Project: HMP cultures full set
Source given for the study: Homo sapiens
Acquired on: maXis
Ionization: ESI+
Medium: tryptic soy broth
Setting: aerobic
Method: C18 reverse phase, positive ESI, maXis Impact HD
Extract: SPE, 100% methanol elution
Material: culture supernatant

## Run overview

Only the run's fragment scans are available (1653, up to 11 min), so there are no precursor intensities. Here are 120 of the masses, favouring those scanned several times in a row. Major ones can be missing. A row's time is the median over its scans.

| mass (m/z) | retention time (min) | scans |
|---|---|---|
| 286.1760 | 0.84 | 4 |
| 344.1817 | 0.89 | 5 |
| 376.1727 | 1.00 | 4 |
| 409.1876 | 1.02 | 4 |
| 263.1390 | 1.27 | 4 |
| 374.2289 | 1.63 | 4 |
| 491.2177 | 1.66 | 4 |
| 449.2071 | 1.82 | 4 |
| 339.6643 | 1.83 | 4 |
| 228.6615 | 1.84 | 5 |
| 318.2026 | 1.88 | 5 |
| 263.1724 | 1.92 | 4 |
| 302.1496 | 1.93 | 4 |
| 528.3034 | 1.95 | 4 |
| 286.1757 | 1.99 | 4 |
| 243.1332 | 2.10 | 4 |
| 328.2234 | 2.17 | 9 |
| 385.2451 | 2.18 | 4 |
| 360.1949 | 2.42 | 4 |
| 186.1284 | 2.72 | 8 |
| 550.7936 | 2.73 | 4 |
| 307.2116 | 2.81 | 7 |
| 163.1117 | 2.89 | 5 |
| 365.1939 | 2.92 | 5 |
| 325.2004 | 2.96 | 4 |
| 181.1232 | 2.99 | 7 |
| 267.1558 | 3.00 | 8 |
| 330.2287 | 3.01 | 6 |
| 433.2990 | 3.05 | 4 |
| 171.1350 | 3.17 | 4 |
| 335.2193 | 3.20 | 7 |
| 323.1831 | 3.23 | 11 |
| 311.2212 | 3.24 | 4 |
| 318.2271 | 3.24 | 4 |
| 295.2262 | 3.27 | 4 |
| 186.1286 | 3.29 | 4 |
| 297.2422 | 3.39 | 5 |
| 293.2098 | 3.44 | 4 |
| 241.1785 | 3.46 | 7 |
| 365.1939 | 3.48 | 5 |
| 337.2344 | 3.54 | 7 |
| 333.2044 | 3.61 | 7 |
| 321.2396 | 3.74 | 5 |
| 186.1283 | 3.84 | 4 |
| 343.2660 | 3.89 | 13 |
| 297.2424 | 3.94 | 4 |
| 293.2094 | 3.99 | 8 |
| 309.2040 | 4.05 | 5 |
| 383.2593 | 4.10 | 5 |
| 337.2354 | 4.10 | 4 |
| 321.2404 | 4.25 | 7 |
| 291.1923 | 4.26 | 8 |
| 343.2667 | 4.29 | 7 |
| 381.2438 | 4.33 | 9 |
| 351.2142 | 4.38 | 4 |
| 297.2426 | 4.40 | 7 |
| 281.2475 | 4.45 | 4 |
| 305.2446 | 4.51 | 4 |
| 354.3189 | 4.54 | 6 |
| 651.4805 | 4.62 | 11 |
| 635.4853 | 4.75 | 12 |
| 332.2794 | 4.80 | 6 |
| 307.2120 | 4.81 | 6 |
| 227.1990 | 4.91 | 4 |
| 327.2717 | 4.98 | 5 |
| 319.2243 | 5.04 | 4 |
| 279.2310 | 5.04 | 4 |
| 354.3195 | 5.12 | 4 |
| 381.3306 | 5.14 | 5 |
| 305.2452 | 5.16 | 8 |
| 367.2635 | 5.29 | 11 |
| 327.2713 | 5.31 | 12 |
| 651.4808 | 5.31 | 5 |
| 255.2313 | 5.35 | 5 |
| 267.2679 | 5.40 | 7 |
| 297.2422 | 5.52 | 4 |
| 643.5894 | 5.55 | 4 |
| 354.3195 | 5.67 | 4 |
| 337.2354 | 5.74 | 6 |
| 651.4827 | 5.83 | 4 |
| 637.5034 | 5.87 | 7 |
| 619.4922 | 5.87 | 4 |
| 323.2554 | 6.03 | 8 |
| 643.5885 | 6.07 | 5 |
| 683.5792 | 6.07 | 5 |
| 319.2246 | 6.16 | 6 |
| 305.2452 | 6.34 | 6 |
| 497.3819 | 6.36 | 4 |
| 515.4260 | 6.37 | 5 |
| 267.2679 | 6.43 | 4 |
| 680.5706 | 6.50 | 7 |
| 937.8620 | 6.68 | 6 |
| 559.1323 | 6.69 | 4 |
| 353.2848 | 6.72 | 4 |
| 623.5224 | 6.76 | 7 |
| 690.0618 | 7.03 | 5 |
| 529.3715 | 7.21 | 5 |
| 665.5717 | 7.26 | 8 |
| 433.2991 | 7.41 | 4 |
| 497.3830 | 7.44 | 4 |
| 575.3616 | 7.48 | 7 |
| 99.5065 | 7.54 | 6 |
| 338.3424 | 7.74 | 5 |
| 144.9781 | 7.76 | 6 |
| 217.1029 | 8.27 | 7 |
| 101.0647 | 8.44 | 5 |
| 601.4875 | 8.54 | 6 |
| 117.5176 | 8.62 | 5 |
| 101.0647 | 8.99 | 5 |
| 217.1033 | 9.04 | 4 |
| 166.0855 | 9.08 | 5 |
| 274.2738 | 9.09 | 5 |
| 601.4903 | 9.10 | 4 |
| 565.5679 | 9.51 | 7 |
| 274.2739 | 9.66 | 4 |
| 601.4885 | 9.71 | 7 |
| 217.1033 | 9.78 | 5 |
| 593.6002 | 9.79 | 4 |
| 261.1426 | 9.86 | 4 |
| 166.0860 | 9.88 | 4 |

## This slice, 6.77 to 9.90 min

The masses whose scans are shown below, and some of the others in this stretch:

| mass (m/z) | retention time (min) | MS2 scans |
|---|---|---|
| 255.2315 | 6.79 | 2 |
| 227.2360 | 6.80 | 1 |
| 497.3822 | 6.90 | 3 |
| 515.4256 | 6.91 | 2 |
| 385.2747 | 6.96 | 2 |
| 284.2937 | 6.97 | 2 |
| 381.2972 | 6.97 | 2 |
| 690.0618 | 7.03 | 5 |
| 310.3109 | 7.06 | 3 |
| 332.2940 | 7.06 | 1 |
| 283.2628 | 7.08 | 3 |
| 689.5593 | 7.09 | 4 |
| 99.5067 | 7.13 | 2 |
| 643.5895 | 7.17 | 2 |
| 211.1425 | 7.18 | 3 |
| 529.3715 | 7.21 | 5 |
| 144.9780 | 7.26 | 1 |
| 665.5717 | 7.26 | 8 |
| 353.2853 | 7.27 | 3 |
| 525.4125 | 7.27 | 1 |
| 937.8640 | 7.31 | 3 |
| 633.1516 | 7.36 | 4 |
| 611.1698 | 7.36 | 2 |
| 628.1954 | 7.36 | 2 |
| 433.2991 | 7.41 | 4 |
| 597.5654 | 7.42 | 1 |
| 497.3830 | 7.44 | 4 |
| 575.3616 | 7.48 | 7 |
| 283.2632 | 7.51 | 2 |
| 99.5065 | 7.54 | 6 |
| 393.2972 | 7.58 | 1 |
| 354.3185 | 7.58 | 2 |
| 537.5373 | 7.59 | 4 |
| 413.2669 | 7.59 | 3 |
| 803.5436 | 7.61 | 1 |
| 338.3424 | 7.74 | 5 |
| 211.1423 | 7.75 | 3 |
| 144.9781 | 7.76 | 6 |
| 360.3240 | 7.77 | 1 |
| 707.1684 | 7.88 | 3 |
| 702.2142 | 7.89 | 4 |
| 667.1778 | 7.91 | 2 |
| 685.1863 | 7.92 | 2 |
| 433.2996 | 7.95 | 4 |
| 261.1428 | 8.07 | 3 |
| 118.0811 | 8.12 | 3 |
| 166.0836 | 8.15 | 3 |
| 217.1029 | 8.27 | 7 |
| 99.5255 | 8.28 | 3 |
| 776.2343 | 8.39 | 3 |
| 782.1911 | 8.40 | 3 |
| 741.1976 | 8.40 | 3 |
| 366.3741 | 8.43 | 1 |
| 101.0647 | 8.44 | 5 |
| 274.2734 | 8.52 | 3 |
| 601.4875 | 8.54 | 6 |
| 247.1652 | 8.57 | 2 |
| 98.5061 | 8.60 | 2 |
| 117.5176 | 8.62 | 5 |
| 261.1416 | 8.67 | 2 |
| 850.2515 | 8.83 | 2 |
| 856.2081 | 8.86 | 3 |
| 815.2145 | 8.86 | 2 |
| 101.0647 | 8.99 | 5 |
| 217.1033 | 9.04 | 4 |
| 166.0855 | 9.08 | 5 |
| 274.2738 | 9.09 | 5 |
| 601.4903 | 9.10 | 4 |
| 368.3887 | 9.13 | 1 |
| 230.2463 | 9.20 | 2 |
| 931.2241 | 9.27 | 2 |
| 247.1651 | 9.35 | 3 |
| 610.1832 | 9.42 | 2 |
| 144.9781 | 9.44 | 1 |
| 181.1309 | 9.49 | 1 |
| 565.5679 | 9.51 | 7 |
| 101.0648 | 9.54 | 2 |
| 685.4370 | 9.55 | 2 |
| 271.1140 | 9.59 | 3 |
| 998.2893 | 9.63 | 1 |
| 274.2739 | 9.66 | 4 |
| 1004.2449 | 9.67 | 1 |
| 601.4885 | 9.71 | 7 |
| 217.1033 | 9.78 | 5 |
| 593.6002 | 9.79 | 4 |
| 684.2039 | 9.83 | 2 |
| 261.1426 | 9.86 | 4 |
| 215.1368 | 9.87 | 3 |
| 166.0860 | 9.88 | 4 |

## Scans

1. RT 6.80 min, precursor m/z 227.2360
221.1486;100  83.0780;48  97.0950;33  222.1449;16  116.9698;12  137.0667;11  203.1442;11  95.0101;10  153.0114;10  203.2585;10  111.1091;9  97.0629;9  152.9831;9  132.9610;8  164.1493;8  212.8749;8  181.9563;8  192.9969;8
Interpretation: Composition C15H31O+; not identified further. This scan alone may not settle the call. Some main peaks are unassigned, so the spectrum may be mixed.

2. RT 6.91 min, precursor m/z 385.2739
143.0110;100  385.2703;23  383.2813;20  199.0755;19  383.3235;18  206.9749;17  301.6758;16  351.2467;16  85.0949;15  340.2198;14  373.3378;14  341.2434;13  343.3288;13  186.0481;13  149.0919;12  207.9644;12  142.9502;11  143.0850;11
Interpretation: Best ion formula, uncertain: C25H37O3+. Some main peaks are unassigned, so the spectrum may be mixed.

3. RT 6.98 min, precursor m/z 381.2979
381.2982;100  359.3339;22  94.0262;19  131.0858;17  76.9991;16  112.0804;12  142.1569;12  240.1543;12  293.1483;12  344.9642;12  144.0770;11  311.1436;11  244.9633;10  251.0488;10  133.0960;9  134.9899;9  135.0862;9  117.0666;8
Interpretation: Composition C21H42NaO4+; not identified further. This ion alone may not settle the call.

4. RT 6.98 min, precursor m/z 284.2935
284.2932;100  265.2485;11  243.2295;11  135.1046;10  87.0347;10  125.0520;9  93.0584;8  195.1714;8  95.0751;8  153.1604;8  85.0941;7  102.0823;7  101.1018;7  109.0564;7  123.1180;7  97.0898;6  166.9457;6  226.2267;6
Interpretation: Best ion formula, uncertain: C18H38NO+. This scan alone may not settle the call.

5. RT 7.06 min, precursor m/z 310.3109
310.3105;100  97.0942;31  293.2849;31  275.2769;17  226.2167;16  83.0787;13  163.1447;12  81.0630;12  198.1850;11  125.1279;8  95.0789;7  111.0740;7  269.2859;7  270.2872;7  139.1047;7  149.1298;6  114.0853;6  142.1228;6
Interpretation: Best ion formula, uncertain: C20H40NO+.

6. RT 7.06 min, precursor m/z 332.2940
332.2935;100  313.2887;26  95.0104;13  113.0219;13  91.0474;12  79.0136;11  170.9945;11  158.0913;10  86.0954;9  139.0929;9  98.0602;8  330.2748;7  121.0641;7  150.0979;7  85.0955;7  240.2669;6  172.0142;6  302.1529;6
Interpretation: Best ion formula, uncertain: C20H39NNaO+. This ion alone may not settle the call.

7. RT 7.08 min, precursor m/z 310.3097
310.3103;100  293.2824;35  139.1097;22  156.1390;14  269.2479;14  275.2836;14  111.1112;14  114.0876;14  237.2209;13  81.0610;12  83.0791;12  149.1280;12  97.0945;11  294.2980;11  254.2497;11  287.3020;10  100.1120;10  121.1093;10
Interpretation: Best ion formula, uncertain: C20H40NO+.

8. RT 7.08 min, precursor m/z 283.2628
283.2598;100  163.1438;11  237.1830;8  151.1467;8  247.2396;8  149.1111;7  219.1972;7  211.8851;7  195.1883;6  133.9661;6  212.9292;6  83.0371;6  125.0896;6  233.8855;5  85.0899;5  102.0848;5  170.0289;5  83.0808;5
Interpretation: Likely formula C18H34O2 ([M+H]+, ion C18H35O2+).

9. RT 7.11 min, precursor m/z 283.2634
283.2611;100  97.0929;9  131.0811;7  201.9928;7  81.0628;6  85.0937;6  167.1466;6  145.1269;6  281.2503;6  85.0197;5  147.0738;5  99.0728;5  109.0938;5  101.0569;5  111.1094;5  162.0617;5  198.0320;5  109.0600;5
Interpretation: Best ion formula, uncertain: C18H35O2+. This scan alone may not settle the call.

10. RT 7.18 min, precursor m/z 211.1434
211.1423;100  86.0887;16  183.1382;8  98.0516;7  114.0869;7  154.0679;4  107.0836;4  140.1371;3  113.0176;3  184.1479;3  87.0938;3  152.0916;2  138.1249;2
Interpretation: Composition C11H19N2O2+; not identified further. This scan alone may not settle the call.

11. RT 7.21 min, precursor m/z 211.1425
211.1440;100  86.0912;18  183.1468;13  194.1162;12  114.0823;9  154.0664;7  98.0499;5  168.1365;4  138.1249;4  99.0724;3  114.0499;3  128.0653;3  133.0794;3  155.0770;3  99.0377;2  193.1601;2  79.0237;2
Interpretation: Composition C11H19N2O2+; not identified further. This scan alone may not settle the call.

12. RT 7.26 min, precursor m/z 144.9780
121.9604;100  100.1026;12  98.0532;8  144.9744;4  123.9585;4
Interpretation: Reads as inorganic or metal-containing ion. Estimated probability 0.80.

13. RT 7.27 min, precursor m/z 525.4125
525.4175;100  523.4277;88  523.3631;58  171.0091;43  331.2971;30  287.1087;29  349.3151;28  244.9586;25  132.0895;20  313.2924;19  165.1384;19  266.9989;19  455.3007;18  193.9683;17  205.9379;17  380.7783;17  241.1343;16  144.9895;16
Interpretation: Low-mass fragments fit 165.1384 C10H17N2+.

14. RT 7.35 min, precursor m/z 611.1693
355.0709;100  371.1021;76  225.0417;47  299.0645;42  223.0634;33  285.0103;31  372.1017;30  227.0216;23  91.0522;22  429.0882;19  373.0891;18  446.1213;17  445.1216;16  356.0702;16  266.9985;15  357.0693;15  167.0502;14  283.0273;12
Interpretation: Reads as siloxane background ion. Estimated probability 0.95.

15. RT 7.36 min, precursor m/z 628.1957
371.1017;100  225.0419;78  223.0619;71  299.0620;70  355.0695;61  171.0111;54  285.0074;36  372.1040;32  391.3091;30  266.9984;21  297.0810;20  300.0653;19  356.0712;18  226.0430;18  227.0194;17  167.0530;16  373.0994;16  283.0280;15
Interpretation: Reads as siloxane background ion. Estimated probability 0.95.

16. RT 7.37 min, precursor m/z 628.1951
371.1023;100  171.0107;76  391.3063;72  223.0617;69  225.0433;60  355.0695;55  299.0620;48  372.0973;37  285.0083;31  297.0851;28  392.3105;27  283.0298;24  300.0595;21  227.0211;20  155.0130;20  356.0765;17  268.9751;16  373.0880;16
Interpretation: Reads as siloxane background ion. This scan alone may not settle the call. Estimated probability 0.93.

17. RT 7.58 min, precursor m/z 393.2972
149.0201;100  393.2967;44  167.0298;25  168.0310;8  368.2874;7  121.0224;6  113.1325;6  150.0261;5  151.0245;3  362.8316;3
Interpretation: [M+Na]+ of C22H42O4; a weak lead is Di(2-ethylhexyl) adipate, CCCCC(CC)COC(=O)CCCCC(=O)OCC(CC)CCCC or something close to it. This scan alone may not settle the call. Estimated probability 0.54.
Annotated peaks:
- 393.2967 = precursor
- 167.0298 = C6H8NaO4+
- 113.1325 = C8H17+
Ranked candidates for C22H42O4 [M+Na]+:
- Di(2-ethylhexyl) adipate, CCCCC(CC)COC(=O)CCCCC(=O)OCC(CC)CCCC (27%)
- none of these (73%)

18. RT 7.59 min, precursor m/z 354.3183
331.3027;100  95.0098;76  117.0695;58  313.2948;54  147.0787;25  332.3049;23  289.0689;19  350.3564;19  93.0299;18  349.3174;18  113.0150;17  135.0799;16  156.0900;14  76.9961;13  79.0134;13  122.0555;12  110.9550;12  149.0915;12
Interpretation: Low-mass fragments fit 117.0695 C9H9+.

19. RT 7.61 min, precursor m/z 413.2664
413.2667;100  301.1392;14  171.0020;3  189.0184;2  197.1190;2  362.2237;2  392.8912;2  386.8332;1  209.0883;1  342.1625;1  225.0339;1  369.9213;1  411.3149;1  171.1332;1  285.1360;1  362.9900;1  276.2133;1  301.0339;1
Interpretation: Likely formula C24H38O4 ([M+Na]+, ion C24H38NaO4+). Estimated probability 0.84.
Annotated peaks:
- 301.1392 = C16H22NaO4+
Ranked candidates for C24H38O4 [M+Na]+:
- Dioctyl Phthalate, CCCCCCCCOC(=O)c1ccccc1C(=O)OCCCCCCCC (24%)
- Diisooctyl phthalate, CC(C)CCCCCOC(=O)c1ccccc1C(=O)OCCCCCC(C)C (8%)
- CCCCCCC(C)OC(=O)c1ccccc1C(=O)OC(C)CCCCCC (8%)
- none of these (60%)

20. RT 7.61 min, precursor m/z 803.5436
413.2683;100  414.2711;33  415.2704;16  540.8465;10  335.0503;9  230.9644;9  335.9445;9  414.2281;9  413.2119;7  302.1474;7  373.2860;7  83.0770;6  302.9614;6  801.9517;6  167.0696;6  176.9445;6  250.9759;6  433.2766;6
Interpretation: Elutes with scan 19, and the two masses fit one molecule, C24H38O4, as [M+Na]+ there and [2M+Na]+ here. That would make the ion C48H76NaO8+.
Annotated peaks:
- 415.2704 = C22H39O7+
- 413.2683 = C26H37O4+
- 167.0696 = C9H11O3+

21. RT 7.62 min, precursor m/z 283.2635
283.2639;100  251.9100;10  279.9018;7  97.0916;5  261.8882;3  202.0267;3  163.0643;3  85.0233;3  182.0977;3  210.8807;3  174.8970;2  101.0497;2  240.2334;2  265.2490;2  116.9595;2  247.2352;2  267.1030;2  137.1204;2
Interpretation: Best ion formula, uncertain: C18H35O2+.

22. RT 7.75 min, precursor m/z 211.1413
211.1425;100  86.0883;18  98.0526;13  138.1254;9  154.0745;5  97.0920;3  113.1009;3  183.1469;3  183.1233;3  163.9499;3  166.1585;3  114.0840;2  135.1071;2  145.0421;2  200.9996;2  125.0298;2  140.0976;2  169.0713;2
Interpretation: Best ion formula, uncertain: C9H20N2NaO2+. This scan alone may not settle the call.

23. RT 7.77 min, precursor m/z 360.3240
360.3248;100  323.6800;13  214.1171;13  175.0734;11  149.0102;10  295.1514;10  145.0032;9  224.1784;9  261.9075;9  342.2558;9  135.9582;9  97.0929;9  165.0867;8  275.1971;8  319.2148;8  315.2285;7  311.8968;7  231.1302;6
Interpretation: Composition C22H43NNaO+; not identified further. This ion alone may not settle the call.

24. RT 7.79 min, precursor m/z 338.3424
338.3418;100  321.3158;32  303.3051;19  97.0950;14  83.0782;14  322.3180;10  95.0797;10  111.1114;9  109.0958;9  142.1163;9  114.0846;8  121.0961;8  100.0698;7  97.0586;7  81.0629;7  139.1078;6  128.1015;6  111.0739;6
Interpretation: Probably FA 22:1 amide, C22H43NO, as [M+H]+.

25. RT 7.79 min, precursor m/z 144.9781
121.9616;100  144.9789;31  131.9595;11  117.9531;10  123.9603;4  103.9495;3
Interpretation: Reads as inorganic or metal-containing ion. Estimated probability 0.80.

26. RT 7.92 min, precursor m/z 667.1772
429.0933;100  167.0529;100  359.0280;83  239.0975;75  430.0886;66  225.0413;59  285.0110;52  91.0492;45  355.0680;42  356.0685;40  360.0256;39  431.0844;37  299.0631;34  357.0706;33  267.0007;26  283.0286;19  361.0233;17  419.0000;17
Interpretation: Reads as siloxane background ion. Estimated probability 0.95.

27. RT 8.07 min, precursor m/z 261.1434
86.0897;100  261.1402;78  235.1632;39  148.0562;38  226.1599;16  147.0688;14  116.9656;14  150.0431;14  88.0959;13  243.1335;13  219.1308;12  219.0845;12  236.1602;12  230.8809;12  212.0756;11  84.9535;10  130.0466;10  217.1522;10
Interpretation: Precursor loses H2O to 243.1335, CO2 to 217.1522.

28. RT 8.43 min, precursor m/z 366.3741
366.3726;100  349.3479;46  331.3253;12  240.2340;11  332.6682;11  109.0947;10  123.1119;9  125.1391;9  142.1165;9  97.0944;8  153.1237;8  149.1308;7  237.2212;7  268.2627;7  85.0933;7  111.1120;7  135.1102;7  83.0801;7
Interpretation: Best ion formula, uncertain: C24H48NO+.

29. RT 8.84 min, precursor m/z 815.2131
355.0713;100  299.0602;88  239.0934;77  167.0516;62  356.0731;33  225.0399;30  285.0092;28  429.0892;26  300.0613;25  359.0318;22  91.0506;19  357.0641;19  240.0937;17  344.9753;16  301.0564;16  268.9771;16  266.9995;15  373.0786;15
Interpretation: Reads as siloxane background ion. Estimated probability 0.95.

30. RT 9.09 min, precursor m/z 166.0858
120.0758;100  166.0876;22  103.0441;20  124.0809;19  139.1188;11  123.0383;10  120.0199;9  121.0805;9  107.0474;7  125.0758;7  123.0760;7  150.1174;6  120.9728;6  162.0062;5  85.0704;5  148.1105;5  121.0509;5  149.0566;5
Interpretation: Composition C9H12NO2+; not identified further. Some main peaks are unassigned, so the spectrum may be mixed.

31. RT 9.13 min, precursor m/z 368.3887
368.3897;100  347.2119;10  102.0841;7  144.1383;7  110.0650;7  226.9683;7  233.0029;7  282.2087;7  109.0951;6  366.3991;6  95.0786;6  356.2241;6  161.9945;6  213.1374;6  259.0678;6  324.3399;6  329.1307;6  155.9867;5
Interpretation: Best ion formula, uncertain: C24H50NO+.

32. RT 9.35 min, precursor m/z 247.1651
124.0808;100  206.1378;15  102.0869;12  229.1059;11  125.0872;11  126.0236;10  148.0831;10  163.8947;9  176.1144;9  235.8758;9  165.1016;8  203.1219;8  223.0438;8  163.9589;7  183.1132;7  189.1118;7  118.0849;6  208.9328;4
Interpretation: Best ion formula, uncertain: C12H19N6+. This scan alone may not settle the call. Some main peaks are unassigned, so the spectrum may be mixed.

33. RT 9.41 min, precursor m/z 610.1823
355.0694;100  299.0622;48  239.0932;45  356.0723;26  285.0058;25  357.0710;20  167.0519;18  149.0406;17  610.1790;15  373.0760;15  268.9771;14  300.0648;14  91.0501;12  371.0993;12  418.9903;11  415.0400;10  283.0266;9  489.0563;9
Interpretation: Reads as siloxane background ion. Estimated probability 0.95.

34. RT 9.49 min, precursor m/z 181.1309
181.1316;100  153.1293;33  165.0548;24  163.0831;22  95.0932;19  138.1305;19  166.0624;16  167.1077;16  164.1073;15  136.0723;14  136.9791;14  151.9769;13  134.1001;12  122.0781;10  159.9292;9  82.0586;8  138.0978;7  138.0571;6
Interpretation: Precursor loses C2H7N to 136.0723.

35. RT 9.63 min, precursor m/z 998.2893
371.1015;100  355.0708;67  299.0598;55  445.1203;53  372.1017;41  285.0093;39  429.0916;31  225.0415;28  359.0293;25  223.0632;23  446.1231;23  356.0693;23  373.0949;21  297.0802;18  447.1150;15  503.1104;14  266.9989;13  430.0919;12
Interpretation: Reads as siloxane background ion. Estimated probability 0.95.

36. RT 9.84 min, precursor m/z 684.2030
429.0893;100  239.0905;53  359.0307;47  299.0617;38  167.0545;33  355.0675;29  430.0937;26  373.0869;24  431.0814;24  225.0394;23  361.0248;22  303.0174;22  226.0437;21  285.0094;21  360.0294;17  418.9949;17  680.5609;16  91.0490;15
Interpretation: Reads as siloxane background ion. This scan alone may not settle the call. Estimated probability 0.93.

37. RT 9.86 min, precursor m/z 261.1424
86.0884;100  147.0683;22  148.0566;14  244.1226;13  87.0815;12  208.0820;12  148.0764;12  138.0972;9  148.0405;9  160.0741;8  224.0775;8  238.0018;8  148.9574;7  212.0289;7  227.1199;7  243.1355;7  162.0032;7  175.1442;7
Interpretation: Best ion formula, uncertain: C11H21N2O5+. This spectrum alone may not be enough to confirm it. Some main peaks are unassigned, so the spectrum may be mixed.

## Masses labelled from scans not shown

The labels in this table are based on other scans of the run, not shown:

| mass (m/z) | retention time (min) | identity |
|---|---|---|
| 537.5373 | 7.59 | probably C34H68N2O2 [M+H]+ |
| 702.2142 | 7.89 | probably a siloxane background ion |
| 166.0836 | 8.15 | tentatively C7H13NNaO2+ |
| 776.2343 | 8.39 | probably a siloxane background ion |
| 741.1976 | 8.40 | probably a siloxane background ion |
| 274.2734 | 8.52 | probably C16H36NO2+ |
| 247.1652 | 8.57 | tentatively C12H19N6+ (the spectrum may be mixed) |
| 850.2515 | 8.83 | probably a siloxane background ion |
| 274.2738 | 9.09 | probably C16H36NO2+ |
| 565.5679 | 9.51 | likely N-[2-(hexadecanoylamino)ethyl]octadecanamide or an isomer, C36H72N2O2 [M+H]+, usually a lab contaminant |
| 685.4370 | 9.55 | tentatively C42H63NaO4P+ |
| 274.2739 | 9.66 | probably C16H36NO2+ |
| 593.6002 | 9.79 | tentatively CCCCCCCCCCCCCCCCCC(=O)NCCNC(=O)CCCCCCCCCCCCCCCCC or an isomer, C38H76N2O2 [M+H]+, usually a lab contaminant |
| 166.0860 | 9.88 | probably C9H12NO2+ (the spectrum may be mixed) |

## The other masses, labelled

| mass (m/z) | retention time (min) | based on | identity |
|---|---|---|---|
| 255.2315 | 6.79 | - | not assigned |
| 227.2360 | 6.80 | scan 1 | probably C15H31O+ (the spectrum may be mixed) |
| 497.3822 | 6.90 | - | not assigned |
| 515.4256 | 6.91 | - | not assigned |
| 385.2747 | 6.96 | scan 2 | tentatively C25H37O3+ (the spectrum may be mixed) |
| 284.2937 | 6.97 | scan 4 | tentatively C18H38NO+ |
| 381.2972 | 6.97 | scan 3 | probably C21H42NaO4+ |
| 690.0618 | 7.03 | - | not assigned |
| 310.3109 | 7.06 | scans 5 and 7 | tentatively C20H40NO+ |
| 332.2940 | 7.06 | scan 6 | tentatively C20H39NNaO+ |
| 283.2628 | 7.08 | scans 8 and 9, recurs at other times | probably C18H34O2 [M+H]+ (perhaps background, or a peak's tail) |
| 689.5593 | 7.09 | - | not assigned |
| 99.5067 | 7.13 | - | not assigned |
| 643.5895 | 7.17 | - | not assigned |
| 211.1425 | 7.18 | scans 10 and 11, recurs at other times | probably C11H19N2O2+ (perhaps background, or a peak's tail) |
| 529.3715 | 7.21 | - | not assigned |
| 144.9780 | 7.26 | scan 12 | probably an inorganic or metal-containing ion |
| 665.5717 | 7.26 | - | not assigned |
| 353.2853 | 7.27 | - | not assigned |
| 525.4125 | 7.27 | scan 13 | not assigned |
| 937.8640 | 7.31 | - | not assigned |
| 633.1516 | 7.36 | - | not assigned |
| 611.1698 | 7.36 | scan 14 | probably a siloxane background ion |
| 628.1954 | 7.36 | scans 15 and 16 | probably a siloxane background ion |
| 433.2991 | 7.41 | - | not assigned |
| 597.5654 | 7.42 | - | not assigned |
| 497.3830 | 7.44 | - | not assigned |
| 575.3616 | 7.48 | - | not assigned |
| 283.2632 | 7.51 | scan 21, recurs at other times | tentatively C18H35O2+ (perhaps background, or a peak's tail) |
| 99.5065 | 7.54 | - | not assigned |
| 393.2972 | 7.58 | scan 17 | tentatively Di(2-ethylhexyl) adipate or an isomer, C22H42O4 [M+Na]+, usually a lab contaminant |
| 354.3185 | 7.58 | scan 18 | not assigned |
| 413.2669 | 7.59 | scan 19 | probably C24H38O4 [M+Na]+ |
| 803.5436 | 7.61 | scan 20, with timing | probably [2M+Na]+ of the molecule that gives 413.2669 (C24H38O4) |
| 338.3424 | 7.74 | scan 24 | likely FA 22:1 amide, C22H43NO [M+H]+, usually a lab contaminant |
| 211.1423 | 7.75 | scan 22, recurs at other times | tentatively C9H20N2NaO2+ (perhaps background, or a peak's tail) |
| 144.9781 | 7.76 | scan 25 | probably an inorganic or metal-containing ion |
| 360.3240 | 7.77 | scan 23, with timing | probably [M+Na]+ of the molecule that gives 338.3424 (likely FA 22:1 amide), usually a lab contaminant |
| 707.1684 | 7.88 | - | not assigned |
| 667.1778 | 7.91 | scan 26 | probably a siloxane background ion |
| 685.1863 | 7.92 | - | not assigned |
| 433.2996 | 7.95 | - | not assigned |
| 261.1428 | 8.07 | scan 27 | not assigned |
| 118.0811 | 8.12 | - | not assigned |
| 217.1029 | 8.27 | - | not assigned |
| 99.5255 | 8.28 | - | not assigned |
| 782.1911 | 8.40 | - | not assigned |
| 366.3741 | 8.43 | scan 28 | tentatively C24H48NO+ |
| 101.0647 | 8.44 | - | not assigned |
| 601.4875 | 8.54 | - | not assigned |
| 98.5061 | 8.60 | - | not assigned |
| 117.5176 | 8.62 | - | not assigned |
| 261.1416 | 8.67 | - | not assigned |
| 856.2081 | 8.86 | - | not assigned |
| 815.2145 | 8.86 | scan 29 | probably a siloxane background ion |
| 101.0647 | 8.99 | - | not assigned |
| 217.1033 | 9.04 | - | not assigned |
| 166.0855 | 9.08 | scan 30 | probably C9H12NO2+ (the spectrum may be mixed) |
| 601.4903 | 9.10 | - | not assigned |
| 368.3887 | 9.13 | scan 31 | tentatively C24H50NO+ |
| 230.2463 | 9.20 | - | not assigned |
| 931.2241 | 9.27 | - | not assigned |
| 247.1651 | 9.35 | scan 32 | tentatively C12H19N6+ (the spectrum may be mixed) |
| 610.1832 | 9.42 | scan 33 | probably a siloxane background ion |
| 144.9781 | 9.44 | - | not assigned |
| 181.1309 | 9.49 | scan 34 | not assigned |
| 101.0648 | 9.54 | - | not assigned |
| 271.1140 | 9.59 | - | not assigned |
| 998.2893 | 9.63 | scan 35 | probably a siloxane background ion |
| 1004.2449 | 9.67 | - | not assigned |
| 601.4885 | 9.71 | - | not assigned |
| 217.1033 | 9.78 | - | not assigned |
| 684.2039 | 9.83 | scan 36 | probably a siloxane background ion |
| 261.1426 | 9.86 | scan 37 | tentatively C11H21N2O5+ (the spectrum may be mixed) |
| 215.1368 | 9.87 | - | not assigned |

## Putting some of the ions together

- At 7.59 min, 2 masses probably come from one molecule, C24H38O4: 413.2669 [M+Na]+ and 803.5436 [2M+Na]+.
- At 7.74 min, 2 masses probably come from one molecule, likely FA 22:1 amide (C22H43NO), usually a lab contaminant: 338.3424 [M+H]+ and 360.3240 [M+Na]+.